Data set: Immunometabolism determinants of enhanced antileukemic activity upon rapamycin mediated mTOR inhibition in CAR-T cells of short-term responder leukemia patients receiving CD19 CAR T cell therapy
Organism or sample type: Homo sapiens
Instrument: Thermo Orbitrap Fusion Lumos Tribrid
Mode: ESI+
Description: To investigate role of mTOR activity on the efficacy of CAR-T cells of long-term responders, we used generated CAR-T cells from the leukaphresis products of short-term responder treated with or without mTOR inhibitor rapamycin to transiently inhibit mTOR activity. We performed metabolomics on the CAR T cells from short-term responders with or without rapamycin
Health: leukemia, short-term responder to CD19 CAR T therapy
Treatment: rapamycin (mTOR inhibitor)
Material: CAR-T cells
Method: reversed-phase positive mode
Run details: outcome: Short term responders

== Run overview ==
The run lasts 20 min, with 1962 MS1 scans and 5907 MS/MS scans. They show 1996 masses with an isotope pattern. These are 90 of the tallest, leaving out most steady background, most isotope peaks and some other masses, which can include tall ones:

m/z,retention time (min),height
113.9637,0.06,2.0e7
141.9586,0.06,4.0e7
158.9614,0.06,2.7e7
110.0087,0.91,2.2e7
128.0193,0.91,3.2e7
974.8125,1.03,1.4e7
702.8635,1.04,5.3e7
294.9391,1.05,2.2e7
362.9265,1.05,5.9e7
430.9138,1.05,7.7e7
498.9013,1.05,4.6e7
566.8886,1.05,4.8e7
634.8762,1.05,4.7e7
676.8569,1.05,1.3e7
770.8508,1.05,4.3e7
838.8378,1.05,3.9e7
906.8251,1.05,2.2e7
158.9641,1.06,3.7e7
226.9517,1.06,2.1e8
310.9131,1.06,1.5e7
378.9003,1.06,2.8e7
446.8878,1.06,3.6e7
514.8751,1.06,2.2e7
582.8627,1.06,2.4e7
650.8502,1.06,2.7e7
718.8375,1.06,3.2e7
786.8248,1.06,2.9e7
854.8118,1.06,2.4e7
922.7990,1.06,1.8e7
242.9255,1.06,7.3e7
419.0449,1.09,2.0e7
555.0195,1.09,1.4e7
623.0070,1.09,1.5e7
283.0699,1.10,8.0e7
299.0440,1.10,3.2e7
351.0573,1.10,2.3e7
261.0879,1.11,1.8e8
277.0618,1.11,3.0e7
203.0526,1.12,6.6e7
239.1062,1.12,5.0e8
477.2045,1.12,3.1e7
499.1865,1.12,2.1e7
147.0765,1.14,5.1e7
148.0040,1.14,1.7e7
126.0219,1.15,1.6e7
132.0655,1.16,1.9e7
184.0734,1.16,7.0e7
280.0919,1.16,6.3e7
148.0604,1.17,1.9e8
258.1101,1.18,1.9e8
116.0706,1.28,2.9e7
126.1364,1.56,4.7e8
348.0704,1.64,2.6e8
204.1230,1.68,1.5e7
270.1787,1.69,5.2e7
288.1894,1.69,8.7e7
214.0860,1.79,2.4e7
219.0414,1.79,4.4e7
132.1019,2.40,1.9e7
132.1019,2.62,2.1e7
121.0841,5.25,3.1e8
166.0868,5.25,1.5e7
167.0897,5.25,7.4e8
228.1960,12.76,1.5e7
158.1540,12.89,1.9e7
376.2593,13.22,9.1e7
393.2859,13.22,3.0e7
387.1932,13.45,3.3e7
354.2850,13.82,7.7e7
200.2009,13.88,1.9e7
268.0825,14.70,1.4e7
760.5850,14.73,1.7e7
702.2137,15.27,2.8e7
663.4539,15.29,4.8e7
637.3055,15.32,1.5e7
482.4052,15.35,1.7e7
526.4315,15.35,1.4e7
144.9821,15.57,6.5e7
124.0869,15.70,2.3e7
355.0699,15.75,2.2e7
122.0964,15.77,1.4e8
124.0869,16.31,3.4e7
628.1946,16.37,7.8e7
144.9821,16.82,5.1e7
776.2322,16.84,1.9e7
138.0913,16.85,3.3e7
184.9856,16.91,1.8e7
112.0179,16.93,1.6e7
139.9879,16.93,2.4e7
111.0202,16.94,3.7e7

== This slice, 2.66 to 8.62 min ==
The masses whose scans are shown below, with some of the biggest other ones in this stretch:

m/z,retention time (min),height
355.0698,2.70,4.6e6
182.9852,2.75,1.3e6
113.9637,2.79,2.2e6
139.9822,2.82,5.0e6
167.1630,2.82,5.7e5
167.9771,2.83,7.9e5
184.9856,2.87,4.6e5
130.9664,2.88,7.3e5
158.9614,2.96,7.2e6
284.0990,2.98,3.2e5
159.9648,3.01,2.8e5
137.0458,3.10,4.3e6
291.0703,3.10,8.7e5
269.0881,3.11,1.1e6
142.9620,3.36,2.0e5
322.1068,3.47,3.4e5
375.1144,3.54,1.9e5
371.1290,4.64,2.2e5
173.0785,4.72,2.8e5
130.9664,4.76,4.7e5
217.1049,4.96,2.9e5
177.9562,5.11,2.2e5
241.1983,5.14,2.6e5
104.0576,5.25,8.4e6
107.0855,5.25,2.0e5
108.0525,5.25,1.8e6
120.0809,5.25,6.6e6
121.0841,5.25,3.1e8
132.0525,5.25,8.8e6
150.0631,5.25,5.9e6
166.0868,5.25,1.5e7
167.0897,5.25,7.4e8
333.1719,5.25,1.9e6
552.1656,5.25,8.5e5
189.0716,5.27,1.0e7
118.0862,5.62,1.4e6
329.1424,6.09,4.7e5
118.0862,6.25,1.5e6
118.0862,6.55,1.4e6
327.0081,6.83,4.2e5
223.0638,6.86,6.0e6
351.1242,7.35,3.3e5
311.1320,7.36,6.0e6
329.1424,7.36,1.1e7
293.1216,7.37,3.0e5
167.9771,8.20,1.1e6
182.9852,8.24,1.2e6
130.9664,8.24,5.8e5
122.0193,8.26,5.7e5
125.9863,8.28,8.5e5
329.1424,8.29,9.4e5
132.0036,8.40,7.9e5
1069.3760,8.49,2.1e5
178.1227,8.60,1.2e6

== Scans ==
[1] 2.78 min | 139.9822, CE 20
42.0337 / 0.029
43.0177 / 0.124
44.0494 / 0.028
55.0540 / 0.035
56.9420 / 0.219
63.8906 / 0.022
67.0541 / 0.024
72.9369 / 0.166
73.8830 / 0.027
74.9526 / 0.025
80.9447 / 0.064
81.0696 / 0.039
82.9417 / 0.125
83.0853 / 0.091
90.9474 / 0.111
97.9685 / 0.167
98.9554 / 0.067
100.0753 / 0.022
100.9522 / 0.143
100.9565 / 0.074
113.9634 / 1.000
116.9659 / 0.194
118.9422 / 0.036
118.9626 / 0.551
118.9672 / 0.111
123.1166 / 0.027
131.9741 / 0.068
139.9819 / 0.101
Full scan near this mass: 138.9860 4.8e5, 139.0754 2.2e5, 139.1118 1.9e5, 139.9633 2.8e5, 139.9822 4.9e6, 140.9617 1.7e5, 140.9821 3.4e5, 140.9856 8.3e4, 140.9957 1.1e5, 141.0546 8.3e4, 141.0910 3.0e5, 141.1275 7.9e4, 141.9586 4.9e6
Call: Reads as inorganic or metal-containing ion.

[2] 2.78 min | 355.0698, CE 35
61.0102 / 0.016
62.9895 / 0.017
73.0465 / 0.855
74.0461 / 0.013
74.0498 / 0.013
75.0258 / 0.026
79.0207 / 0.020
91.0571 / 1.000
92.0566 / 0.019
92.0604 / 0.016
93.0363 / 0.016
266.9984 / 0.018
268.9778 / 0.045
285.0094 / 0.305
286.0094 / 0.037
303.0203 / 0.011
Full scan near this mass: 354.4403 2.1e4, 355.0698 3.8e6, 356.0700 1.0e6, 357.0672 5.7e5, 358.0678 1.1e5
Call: Reads as siloxane background ion.

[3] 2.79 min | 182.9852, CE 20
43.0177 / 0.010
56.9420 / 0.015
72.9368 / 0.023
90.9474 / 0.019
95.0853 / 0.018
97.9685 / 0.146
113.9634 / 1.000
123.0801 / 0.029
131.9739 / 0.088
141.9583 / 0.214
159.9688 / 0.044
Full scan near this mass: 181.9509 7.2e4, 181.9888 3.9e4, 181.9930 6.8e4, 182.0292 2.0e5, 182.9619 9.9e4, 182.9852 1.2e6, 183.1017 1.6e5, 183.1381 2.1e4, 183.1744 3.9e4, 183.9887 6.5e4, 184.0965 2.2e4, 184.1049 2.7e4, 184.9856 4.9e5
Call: Reads as inorganic or metal-containing ion.

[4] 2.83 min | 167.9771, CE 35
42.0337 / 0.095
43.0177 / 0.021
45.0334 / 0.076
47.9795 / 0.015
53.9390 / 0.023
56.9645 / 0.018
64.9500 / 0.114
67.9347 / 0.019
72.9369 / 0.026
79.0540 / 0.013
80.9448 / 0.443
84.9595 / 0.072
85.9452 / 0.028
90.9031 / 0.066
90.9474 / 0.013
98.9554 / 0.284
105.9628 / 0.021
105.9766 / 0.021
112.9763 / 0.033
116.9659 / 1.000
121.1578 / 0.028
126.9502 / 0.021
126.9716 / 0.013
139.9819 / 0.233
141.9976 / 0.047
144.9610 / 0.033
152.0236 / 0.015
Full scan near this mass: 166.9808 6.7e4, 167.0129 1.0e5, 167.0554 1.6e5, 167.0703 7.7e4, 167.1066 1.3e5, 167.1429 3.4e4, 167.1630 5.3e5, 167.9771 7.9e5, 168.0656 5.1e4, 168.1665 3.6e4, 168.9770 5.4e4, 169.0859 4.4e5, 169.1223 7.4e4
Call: Reads as inorganic or metal-containing ion.

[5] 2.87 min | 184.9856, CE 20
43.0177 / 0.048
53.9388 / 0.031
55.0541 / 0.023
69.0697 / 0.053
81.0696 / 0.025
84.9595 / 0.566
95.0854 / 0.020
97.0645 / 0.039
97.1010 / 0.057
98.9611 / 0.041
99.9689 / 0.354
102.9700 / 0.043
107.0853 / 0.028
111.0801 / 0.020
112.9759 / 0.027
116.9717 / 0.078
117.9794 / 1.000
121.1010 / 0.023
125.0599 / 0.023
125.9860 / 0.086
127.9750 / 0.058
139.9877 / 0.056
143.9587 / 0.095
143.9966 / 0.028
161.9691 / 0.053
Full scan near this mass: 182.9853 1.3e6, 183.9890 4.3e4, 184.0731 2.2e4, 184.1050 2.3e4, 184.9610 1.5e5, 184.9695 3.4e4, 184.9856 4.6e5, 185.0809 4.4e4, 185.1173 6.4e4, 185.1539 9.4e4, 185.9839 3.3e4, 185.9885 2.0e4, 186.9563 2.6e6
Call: Reads as inorganic or metal-containing ion.

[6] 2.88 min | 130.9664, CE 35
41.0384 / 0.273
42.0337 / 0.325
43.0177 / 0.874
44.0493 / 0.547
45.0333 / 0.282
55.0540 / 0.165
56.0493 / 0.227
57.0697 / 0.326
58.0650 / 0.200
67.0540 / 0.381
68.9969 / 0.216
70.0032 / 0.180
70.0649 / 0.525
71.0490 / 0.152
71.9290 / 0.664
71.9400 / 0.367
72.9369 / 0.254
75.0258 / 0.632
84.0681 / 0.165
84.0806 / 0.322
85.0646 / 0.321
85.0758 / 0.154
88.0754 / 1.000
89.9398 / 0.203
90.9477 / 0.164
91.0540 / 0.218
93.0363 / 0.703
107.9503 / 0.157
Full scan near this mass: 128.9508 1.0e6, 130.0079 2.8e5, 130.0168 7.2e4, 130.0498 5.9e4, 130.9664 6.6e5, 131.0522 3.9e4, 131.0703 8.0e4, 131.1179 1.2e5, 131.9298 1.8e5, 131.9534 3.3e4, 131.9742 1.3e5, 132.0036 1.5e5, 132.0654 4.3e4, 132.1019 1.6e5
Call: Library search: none. Formula: undetermined.

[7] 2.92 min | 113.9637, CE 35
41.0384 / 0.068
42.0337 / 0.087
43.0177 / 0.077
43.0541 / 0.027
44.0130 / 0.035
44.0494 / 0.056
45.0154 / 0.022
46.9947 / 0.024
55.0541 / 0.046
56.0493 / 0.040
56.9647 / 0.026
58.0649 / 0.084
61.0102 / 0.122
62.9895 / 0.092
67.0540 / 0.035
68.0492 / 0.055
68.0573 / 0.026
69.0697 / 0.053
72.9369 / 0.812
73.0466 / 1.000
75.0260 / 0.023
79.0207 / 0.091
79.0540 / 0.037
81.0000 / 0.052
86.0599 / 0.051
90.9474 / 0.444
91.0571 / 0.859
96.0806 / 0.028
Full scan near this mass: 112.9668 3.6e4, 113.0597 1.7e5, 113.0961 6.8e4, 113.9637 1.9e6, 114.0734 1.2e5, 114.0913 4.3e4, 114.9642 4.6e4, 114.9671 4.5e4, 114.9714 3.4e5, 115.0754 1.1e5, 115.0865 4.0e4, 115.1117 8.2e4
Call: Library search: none. Formula: undetermined.

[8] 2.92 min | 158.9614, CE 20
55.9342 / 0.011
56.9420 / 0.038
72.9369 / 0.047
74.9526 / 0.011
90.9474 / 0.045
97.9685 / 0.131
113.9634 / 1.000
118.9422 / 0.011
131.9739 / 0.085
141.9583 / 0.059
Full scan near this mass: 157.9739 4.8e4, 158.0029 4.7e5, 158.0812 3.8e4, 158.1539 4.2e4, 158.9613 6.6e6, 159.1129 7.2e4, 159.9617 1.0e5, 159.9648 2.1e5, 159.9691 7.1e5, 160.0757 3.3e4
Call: Reads as salt cluster ion.

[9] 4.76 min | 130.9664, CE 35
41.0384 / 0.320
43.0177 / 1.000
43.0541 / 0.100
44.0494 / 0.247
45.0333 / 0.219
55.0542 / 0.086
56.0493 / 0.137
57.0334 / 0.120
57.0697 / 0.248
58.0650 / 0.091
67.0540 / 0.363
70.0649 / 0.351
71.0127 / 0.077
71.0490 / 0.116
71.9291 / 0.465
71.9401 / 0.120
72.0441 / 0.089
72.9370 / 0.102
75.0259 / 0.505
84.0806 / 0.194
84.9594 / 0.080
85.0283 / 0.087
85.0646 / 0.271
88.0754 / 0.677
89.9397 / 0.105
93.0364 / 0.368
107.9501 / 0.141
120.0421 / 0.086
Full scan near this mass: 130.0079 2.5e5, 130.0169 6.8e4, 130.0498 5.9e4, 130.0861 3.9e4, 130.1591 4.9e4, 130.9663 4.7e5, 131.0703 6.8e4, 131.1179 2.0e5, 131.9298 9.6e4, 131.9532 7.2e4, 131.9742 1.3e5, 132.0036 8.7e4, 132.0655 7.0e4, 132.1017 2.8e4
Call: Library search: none. Formula: undetermined.

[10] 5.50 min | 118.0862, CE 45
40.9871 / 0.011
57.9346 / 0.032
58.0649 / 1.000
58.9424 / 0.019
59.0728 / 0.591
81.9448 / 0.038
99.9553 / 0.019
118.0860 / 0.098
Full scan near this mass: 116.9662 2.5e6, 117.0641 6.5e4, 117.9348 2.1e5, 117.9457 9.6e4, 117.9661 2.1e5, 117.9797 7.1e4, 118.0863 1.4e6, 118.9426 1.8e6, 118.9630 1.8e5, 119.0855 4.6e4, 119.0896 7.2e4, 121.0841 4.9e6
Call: The ion is C5H12NO2+. Class: Carboxylic acids and derivatives.
Peak assignments: 58.0649 C3H8N+ loss of C2H4O2; 118.0860 C5H12NO2+ precursor

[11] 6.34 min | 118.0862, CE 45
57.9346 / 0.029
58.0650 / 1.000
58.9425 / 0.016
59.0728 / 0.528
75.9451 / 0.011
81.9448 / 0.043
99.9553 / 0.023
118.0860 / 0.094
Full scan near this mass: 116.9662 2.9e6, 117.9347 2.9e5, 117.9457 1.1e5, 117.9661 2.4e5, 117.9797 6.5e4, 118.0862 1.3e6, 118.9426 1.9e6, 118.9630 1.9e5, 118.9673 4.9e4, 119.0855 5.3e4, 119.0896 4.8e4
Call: The ion is C5H12NO2+. Class: Carboxylic acids and derivatives.
Peak assignments: 58.0650 C3H8N+ loss of C2H4O2; 118.0860 C5H12NO2+ precursor

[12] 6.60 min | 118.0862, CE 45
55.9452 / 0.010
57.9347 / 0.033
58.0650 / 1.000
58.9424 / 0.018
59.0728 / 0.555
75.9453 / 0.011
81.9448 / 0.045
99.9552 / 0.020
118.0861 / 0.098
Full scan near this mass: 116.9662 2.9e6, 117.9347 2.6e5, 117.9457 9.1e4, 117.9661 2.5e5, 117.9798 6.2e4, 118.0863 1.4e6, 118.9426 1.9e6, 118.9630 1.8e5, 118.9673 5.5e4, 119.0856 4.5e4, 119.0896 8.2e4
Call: The ion is C5H12NO2+. Class: Carboxylic acids and derivatives.
Peak assignments: 58.0650 C3H8N+ loss of C2H4O2; 118.0861 C5H12NO2+ precursor

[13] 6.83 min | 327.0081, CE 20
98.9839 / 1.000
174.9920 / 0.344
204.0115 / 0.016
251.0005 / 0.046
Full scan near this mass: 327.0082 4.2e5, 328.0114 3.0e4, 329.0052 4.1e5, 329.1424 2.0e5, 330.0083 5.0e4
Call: Best ion formula, uncertain: C9H19Cl3O4P+.
Candidates for C9H18Cl3O4P [M+H]+, with the chance of each: Tris(2-chloropropyl) phosphate, CC(Cl)COP(=O)(OCC(C)Cl)OCC(C)Cl: 0.19; Tris(1-chloro-2-propyl)phosphate, CC(CCl)OP(=O)(OC(C)CCl)OC(C)CCl: 0.17; bis(1-chloropropan-2-yl) 2-chloropropyl phosphate, CC(Cl)COP(=O)(OC(C)CCl)OC(C)CCl: 0.06; 1-chloropropan-2-yl bis(2-chloropropyl) phosphate, CC(Cl)COP(=O)(OCC(C)Cl)OC(C)CCl: 0.04; Tris(3-chloropropyl) phosphate, O=P(OCCCCl)(OCCCCl)OCCCCl: 0.04; other: 0.50

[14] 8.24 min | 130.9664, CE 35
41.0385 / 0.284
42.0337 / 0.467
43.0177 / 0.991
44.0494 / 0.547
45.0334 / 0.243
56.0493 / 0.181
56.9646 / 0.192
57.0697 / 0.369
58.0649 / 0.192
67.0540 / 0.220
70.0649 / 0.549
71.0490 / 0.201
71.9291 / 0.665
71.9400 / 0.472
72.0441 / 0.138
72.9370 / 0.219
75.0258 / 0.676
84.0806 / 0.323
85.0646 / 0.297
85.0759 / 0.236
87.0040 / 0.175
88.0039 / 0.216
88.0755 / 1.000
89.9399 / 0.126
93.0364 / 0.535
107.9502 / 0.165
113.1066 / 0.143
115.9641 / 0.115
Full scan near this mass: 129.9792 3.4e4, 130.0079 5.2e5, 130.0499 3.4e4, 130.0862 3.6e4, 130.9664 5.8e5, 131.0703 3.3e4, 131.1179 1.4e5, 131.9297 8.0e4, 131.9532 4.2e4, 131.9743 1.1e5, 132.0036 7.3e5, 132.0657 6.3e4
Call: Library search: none. Formula: undetermined.

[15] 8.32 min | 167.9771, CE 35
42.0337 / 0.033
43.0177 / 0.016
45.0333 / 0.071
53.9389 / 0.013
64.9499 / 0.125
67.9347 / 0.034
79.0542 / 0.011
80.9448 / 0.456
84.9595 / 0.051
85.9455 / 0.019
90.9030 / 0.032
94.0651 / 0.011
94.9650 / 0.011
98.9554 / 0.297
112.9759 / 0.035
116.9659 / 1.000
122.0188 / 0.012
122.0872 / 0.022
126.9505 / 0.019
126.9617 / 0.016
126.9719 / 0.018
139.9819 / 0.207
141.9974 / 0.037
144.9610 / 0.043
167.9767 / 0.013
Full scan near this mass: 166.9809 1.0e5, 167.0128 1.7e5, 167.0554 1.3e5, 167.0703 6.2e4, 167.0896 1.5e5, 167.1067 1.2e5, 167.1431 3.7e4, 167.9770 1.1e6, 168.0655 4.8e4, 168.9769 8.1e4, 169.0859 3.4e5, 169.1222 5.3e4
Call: Reads as inorganic or metal-containing ion.

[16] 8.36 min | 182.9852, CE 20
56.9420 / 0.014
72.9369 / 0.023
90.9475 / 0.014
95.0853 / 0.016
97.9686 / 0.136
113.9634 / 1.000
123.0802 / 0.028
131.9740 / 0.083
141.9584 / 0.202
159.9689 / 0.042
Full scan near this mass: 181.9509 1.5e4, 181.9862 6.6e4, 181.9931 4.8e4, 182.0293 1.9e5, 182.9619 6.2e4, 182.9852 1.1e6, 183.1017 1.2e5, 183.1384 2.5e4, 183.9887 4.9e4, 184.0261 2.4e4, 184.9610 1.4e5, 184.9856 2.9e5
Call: Reads as inorganic or metal-containing ion.

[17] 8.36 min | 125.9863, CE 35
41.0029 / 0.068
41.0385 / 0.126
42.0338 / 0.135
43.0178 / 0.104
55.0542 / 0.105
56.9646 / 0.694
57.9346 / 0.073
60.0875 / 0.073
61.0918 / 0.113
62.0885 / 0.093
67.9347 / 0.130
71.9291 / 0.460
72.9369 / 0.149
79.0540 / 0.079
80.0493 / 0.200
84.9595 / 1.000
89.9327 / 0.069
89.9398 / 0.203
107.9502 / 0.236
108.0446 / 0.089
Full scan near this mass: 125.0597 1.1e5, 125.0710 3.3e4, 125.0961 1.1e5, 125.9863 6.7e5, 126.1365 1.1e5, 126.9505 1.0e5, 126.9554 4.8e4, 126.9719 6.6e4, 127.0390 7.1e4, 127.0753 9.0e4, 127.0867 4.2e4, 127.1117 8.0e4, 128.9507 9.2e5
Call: Reads as inorganic or metal-containing ion.

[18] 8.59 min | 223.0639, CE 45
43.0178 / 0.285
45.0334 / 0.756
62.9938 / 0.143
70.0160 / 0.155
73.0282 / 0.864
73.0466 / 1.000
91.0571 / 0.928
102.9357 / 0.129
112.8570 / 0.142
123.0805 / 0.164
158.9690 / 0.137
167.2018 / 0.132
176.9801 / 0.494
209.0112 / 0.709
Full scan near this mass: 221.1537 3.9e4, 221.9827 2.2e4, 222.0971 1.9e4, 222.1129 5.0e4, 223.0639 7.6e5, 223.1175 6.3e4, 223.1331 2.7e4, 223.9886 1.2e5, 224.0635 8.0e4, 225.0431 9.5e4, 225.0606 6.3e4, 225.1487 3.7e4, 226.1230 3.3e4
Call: Reads as metal adduct ion. A better scan would help confirm this.

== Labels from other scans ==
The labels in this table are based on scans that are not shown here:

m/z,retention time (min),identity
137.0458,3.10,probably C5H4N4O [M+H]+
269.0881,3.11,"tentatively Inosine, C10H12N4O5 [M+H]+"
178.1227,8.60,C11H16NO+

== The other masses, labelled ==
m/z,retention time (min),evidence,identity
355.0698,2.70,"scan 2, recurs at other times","probably a siloxane background ion (perhaps background, or a peak's tail)"
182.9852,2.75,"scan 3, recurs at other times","probably an inorganic or metal-containing ion (perhaps background, or a peak's tail)"
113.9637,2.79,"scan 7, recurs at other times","unknown (perhaps background, or a peak's tail)"
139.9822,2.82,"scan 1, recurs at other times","probably an inorganic or metal-containing ion (perhaps background, or a peak's tail)"
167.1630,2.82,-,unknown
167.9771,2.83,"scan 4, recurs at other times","probably an inorganic or metal-containing ion (perhaps background, or a peak's tail)"
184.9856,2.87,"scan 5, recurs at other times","probably an inorganic or metal-containing ion (perhaps background, or a peak's tail)"
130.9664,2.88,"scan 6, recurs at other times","unknown (perhaps background, or a peak's tail)"
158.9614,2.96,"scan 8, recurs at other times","probably a salt cluster ion (perhaps background, or a peak's tail)"
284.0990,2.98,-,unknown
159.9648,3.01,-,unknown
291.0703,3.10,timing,probably [M+Na]+ of the molecule that gives 269.0881 (tentatively Inosine)
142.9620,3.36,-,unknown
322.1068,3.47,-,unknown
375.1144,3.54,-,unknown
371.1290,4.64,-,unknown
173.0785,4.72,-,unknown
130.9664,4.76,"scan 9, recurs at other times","unknown (perhaps background, or a peak's tail)"
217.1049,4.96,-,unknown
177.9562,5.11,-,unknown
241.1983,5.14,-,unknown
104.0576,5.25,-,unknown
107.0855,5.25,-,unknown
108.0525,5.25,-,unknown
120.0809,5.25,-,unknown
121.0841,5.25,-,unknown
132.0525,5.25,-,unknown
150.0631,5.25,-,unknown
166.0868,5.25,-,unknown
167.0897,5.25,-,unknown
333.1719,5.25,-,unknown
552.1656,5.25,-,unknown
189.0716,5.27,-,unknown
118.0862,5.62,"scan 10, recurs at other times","C5H12NO2+ (perhaps background, or a peak's tail)"
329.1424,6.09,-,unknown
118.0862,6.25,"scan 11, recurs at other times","C5H12NO2+ (perhaps background, or a peak's tail)"
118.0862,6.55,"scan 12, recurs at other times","C5H12NO2+ (perhaps background, or a peak's tail)"
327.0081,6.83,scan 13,tentatively C9H19Cl3O4P+
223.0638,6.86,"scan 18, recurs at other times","probably a metal adduct ion (perhaps background, or a peak's tail)"
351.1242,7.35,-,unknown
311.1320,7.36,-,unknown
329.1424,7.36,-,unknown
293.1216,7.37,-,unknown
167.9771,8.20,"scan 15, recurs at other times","probably an inorganic or metal-containing ion (perhaps background, or a peak's tail)"
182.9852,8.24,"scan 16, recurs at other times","probably an inorganic or metal-containing ion (perhaps background, or a peak's tail)"
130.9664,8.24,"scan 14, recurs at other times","unknown (perhaps background, or a peak's tail)"
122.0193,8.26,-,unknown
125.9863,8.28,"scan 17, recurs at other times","probably an inorganic or metal-containing ion (perhaps background, or a peak's tail)"
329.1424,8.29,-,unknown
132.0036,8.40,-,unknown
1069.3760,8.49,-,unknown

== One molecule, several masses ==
- At 3.11 min, 2 masses probably come from one molecule, tentatively Inosine (C10H12N4O5): 269.0881 [M+H]+ and 291.0703 [M+Na]+.